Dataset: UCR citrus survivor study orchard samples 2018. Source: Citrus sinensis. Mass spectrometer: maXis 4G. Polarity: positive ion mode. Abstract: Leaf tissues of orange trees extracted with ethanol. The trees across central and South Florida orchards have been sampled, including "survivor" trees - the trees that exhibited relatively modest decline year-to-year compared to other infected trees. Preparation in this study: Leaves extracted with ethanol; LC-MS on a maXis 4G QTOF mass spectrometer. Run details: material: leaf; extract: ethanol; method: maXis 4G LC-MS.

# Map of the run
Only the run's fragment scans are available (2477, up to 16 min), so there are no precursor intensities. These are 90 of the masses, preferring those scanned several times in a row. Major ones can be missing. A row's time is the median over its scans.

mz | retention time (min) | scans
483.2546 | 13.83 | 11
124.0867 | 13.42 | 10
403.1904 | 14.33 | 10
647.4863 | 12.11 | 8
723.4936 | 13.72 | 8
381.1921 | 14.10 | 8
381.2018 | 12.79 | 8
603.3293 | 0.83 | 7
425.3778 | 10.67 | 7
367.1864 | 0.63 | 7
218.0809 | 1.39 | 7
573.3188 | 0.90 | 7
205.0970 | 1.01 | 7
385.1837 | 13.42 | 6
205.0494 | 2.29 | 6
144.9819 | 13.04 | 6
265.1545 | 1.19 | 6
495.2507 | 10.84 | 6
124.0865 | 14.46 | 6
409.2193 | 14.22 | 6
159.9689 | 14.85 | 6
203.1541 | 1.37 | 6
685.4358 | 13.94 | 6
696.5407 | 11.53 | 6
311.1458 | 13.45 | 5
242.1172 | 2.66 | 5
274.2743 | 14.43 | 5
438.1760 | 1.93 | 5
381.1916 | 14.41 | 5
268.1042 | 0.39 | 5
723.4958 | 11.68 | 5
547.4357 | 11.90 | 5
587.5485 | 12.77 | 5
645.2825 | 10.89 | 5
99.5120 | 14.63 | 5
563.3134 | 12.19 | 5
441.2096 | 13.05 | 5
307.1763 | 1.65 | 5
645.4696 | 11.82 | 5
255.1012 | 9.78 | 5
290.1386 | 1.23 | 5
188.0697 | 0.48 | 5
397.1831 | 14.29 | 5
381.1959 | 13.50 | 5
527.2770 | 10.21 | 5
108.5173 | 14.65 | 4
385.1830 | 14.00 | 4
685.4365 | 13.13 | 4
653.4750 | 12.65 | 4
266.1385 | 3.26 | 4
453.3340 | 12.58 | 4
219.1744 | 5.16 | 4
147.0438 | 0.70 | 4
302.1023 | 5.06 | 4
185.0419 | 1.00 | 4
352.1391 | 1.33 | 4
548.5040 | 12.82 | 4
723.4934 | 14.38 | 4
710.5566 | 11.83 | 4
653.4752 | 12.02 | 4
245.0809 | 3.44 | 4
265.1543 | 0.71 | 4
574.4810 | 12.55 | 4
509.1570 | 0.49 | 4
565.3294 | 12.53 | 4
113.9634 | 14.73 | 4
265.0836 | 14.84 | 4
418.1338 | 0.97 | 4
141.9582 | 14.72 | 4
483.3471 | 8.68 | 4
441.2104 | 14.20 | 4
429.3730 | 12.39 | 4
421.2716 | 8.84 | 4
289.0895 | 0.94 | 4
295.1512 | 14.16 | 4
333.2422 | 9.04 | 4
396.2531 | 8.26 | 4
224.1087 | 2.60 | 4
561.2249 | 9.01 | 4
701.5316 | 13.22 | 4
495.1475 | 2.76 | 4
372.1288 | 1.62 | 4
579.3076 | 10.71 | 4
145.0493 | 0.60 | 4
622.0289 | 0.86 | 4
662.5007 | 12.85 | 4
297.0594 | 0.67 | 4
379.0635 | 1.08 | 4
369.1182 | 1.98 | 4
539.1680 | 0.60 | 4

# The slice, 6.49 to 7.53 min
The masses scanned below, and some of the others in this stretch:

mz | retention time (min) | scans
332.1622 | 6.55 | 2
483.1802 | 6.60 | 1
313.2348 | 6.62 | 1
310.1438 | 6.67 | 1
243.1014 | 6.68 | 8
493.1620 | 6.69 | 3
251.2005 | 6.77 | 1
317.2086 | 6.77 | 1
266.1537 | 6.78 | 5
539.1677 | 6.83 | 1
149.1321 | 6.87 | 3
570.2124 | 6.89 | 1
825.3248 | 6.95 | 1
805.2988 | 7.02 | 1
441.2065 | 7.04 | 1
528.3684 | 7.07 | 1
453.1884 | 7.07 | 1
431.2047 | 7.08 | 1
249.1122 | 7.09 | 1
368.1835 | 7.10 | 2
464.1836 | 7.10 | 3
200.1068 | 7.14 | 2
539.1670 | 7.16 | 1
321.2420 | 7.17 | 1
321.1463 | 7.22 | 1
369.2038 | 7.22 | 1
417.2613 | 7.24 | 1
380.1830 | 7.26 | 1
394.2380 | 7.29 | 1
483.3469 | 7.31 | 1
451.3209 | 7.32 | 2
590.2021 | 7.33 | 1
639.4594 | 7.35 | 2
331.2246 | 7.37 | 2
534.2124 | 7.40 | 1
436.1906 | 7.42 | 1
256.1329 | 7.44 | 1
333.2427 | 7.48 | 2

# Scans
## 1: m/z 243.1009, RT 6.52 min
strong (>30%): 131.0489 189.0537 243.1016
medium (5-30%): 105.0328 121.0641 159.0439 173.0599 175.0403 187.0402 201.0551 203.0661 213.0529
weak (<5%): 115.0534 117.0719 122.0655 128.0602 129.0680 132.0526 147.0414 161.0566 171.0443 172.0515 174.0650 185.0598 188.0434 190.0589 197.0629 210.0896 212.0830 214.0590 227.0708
Ion formula C15H15O3+; adduct and structure open.
Annotated peaks:
  105.0328 C7H5O+
  115.0534 C9H7+
  121.0641 C8H9O+
  131.0489 C9H7O+
  159.0439 C10H7O2+ (loss of C5H8O)
  173.0599 C11H9O2+ (loss of C4H6O)
  185.0598 C12H9O2+ (loss of C3H6O)
  189.0537 C11H9O3+ (loss of C4H6)
  201.0551 C12H9O3+ (loss of C3H6)
  243.1016 C15H15O3+ (precursor)

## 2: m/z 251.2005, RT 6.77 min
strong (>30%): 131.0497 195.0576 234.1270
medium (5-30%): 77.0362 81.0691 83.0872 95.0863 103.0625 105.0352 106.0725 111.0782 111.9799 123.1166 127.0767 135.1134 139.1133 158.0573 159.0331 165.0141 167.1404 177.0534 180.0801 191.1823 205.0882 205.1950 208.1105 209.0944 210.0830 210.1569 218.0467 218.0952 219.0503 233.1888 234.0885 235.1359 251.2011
Ion formula C16H27O2+; adduct and structure open.

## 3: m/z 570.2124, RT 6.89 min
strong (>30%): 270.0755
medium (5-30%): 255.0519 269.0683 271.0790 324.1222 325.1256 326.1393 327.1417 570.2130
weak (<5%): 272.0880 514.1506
Ion C31H34F2NO5S+, likely [M+H]+ of C31H33F2NO5S; structure open.
Annotated peaks:
  514.1506 C27H26F2NO5S+ (loss of C4H8)
  570.2130 C31H34F2NO5S+ (precursor)
Structure candidates for C31H33F2NO5S [M+H]+, most likely first:
  CCOC(=O)Cc1ccc(C)cc1OCc1cc(-c2ccnc(CCS(=O)C(C)(C)C)c2F)c2occc2c1F, p=38%
  something else, p=62%

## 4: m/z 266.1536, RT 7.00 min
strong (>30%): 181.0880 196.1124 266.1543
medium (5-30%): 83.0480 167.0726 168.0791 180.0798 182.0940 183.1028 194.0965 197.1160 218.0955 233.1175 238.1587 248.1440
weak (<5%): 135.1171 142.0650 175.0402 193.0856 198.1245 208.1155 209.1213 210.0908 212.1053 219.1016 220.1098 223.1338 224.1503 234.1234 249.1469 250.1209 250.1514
Ion formula C18H20NO+; adduct and structure open.
Annotated peaks:
  167.0726 C12H9N+•
  180.0798 C13H10N+ (loss of C5H10O)
  181.0880 C13H11N+•
  194.0965 C14H12N+ (loss of C4H8O)
  196.1124 C14H14N+ (loss of C4H6O)
  210.0908 C14H12NO+ (loss of C4H8)
  218.0955 C16H12N+
  238.1587 C17H20N+ (loss of CO)
  248.1440 C18H18N+ (loss of H2O)
  250.1209 C17H16NO+ (loss of CH4)
  266.1543 C18H20NO+ (precursor)

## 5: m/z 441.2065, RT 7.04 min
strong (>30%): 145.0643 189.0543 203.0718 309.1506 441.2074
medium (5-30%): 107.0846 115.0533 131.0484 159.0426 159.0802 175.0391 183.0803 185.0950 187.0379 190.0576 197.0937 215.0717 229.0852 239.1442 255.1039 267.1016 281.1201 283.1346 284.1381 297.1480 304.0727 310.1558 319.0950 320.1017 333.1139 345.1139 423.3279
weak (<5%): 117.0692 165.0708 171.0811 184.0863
Likely calcium adduct ion: CaC17H39NO7S+.

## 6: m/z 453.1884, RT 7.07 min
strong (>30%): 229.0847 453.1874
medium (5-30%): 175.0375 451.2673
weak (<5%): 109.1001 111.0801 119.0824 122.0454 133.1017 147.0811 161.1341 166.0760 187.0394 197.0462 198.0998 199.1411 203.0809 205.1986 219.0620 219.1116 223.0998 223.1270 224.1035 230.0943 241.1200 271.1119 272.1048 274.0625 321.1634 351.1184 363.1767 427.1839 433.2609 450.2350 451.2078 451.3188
Ion formula probably C24H30NaO7+.
Annotated peaks:
  109.1001 C8H13+
  111.0801 C7H11O+
  133.1017 C10H13+
  187.0394 C11H7O3+
  219.0620 C10H12NaO4+
  229.0847 C14H13O3+
  241.1200 C14H18NaO2+
  351.1184 C19H20NaO5+
  453.1874 C24H30NaO7+ (precursor)

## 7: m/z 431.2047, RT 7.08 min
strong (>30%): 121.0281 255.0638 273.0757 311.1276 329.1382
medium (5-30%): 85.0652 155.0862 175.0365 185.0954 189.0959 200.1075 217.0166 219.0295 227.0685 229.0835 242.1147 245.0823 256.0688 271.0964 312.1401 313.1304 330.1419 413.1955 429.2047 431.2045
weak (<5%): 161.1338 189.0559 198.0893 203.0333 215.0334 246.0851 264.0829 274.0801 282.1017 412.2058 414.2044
Ion C24H31O7+, likely [M+H]+ of C24H30O7; structure open.
Annotated peaks:
  85.0652 C5H9O+
  121.0281 C7H5O2+
  155.0862 C12H11+
  185.0954 C13H13O+
  203.0333 C11H7O4+
  215.0334 C12H7O4+
  255.0638 C15H11O4+
  271.0964 C16H15O4+
  273.0757 C15H13O5+
  311.1276 C19H19O4+
  329.1382 C19H21O5+
  413.1955 C24H29O6+ (loss of H2O)
  431.2045 C24H31O7+ (precursor)

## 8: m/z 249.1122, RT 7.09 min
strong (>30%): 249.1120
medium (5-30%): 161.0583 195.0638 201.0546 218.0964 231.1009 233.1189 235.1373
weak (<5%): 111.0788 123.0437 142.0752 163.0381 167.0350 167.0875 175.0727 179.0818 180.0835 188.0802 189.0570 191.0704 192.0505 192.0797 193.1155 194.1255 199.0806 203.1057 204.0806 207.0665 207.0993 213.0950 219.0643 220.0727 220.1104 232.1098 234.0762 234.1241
Ion formula C14H17O4+; adduct and structure open.

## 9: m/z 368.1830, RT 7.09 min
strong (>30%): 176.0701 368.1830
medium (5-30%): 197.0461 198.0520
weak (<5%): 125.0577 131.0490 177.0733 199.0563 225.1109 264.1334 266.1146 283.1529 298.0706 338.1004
Ion C20H27NNaO4+, likely [M+Na]+ of C20H27NO4; structure open.
Annotated peaks:
  125.0577 C5H10NaO2+
  131.0490 C9H7O+
  176.0701 C10H10NO2+
  197.0461 C12H7NO2+•
  198.0520 C10H9NNaO2+
  266.1146 C15H17NNaO2+
  368.1830 C20H27NNaO4+ (precursor)

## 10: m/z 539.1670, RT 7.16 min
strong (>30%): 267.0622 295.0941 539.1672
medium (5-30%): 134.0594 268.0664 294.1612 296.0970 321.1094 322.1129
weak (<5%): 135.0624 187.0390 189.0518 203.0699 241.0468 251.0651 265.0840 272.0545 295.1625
Ion C30H28NaO8+, likely [M+Na]+ of C30H28O8; structure open.
Annotated peaks:
  189.0518 C9H10NaO3+
  241.0468 C12H10NaO4+
  265.0840 C15H14NaO3+
  267.0622 C14H12NaO4+
  294.1612 C20H22O2+•
  295.0941 C16H16NaO4+
  321.1094 C18H18NaO4+
  539.1672 C30H28NaO8+ (precursor)

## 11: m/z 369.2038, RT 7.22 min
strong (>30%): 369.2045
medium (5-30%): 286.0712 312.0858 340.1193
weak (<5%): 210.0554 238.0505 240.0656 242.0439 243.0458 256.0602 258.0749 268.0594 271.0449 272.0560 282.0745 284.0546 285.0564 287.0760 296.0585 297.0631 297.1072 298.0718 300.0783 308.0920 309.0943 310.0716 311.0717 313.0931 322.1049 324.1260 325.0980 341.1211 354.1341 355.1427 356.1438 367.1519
Ion formula C21H30NaO4+; adduct and structure open. This ion alone may not settle the call.

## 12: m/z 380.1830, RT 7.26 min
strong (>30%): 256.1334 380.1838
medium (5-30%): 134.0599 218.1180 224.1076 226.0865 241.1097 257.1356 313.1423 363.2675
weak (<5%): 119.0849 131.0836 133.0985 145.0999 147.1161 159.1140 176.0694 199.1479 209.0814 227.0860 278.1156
Ion C21H27NNaO4+, likely [M+Na]+ of C21H27NO4; structure open.
Annotated peaks:
  134.0599 C8H8NO+
  147.1161 C11H15+
  218.1180 C13H16NO2+
  224.1076 C15H14NO+
  226.0865 C14H12NO2+
  256.1334 C16H18NO2+
  313.1423 C19H21O4+ (loss of C2H6NNa)
  380.1838 C21H27NNaO4+ (precursor)
Structure candidates for C21H27NO4 [M+Na]+, most likely first:
  C=C(C)C(Cc1c(OC)c2ccccc2n(C)c1=O)OC(=O)CC(C)C (in silico), p=9%
  CCCCC(=O)OC1C=CC23CCN(C)c4ccc(OC)c(c42)OC3C1, p=8%
  something else, p=83%

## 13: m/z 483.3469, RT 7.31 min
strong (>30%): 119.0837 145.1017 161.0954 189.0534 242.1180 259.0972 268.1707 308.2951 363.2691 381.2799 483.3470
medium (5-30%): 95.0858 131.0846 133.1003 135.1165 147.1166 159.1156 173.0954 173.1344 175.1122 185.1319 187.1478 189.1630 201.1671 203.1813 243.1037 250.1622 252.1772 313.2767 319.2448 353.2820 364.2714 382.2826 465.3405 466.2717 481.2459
Ion formula C31H47O4+; adduct and structure open.
Annotated peaks:
  95.0858 C7H11+
  131.0846 C10H11+
  133.1003 C10H13+
  135.1165 C10H15+
  145.1017 C11H13+
  147.1166 C11H15+
  159.1156 C12H15+
  161.0954 C11H13O+
  173.0954 C12H13O+
  175.1122 C12H15O+
  185.1319 C14H17+
  187.1478 C14H19+
  189.0534 C11H9O3+
  189.1630 C14H21+
  353.2820 C25H37O+
  363.2691 C26H35O+
  381.2799 C26H37O2+
  483.3470 C31H47O4+ (precursor)

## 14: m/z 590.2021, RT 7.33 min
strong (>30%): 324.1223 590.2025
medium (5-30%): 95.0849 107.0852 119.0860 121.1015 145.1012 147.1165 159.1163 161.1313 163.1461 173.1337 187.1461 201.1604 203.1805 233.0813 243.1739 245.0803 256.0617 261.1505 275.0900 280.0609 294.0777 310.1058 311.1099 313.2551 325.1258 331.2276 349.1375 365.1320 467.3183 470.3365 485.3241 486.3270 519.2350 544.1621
Low-mass fragments fit 159.1163 C12H15+, 147.1165 C11H15+, 145.1012 C11H13+, 121.1015 C9H13+, 119.0860 C9H11+, 107.0852 C8H11+, 95.0849 C7H11+. No formula scored well. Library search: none.

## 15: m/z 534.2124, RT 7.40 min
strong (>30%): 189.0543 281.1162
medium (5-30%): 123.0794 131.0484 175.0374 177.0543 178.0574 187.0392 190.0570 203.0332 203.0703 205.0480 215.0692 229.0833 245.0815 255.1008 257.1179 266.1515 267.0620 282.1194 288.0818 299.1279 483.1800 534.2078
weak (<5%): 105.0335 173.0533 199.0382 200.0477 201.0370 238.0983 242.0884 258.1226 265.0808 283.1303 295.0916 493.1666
Ion C30H32NO8+, likely [M+NH4]+ of C30H28O8; structure open. This ion alone may not settle the call.
Annotated peaks:
  123.0794 C8H11O+
  131.0484 C9H7O+
  177.0543 C10H9O3+
  187.0392 C11H7O3+
  189.0543 C11H9O3+
  203.0332 C11H7O4+
  203.0703 C12H11O3+
  215.0692 C13H11O3+
  255.1008 C16H15O3+
  257.1179 C16H17O3+
  281.1162 C18H17O3+
  299.1279 C18H19O4+
  534.2078 C30H32NO8+ (precursor)

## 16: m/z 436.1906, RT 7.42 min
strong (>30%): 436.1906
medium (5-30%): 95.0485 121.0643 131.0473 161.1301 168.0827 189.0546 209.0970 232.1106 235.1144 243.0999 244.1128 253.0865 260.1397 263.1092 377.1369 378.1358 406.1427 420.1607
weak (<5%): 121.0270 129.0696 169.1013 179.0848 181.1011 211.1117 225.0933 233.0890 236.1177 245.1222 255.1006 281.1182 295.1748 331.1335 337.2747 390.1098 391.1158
Low-mass fragments fit 169.1013 C13H13+, 129.0696 C10H9+. No formula scored well. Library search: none.

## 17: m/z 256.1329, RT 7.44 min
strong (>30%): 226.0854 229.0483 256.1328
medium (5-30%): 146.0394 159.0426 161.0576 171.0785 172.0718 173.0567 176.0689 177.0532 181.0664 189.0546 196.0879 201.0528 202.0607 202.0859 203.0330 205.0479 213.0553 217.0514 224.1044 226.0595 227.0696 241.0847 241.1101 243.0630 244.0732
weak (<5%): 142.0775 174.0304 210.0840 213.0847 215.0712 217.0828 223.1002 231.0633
Likely calcium adduct ion: CaC10H22N3O2+.

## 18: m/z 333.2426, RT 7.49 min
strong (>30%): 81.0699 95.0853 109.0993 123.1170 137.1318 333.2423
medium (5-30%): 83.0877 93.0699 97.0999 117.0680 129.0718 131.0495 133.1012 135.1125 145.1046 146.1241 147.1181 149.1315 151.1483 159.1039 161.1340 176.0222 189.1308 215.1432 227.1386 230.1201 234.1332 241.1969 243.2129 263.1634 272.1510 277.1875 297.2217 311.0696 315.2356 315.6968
Ion formula C21H33O3+; adduct and structure open.
Annotated peaks:
  81.0699 C6H9+
  93.0699 C7H9+
  95.0853 C7H11+
  123.1170 C9H15+
  131.0495 C9H7O+
  133.1012 C10H13+
  137.1318 C10H17+
  149.1315 C11H17+
  151.1483 C11H19+
  215.1432 C15H19O+
  263.1634 C16H23O3+ (loss of C5H10)
  297.2217 C21H29O+ (loss of 2 H2O)
  333.2423 C21H33O3+ (precursor)
Structure candidates for C21H32O3 [M+H]+, most likely first:
  Methoxycoronarin D, C=C1CCC2C(C)(C)CCCC2(C)C1CC=C1CC(OC)OC1=O, p=20%
  Alfaxalone, CC(=O)C1CCC2C3CCC4CC(O)CCC4(C)C3C(=O)CC12C, p=9%
  something else, p=71%

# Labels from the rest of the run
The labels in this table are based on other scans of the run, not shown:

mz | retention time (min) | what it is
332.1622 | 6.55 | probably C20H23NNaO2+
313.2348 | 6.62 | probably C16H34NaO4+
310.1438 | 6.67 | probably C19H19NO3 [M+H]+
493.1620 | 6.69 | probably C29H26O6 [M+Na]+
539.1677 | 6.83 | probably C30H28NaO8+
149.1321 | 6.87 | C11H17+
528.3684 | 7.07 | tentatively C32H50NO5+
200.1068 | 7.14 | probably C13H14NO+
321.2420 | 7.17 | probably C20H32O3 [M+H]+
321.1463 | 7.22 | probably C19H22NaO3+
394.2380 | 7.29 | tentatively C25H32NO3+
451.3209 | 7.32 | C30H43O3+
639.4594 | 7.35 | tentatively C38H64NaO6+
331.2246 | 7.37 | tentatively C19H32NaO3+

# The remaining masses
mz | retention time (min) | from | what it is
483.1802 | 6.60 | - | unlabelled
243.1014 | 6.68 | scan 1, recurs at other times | C15H15O3+ (perhaps background, or a peak's tail)
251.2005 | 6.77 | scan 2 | probably C16H27O2+
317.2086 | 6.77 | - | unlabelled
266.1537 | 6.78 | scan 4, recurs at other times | C18H20NO+ (perhaps background, or a peak's tail)
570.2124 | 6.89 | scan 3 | probably C31H33F2NO5S [M+H]+
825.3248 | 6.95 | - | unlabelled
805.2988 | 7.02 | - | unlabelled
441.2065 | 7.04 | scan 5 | probably a calcium adduct ion
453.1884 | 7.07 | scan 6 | tentatively C24H30NaO7+
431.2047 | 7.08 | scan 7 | probably C24H30O7 [M+H]+
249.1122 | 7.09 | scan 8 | probably C14H17O4+
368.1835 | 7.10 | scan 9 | probably C20H27NO4 [M+Na]+
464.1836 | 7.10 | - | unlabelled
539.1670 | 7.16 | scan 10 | probably C30H28O8 [M+Na]+
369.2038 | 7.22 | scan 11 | probably C21H30NaO4+
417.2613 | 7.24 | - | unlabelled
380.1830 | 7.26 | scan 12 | probably C21H27NO4 [M+Na]+
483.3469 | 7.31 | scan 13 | C31H47O4+
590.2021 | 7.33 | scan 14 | unlabelled
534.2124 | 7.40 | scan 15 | probably C30H28O8 [M+NH4]+
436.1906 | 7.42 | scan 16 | unlabelled
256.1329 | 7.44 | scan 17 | probably a calcium adduct ion
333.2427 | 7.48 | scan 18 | C21H33O3+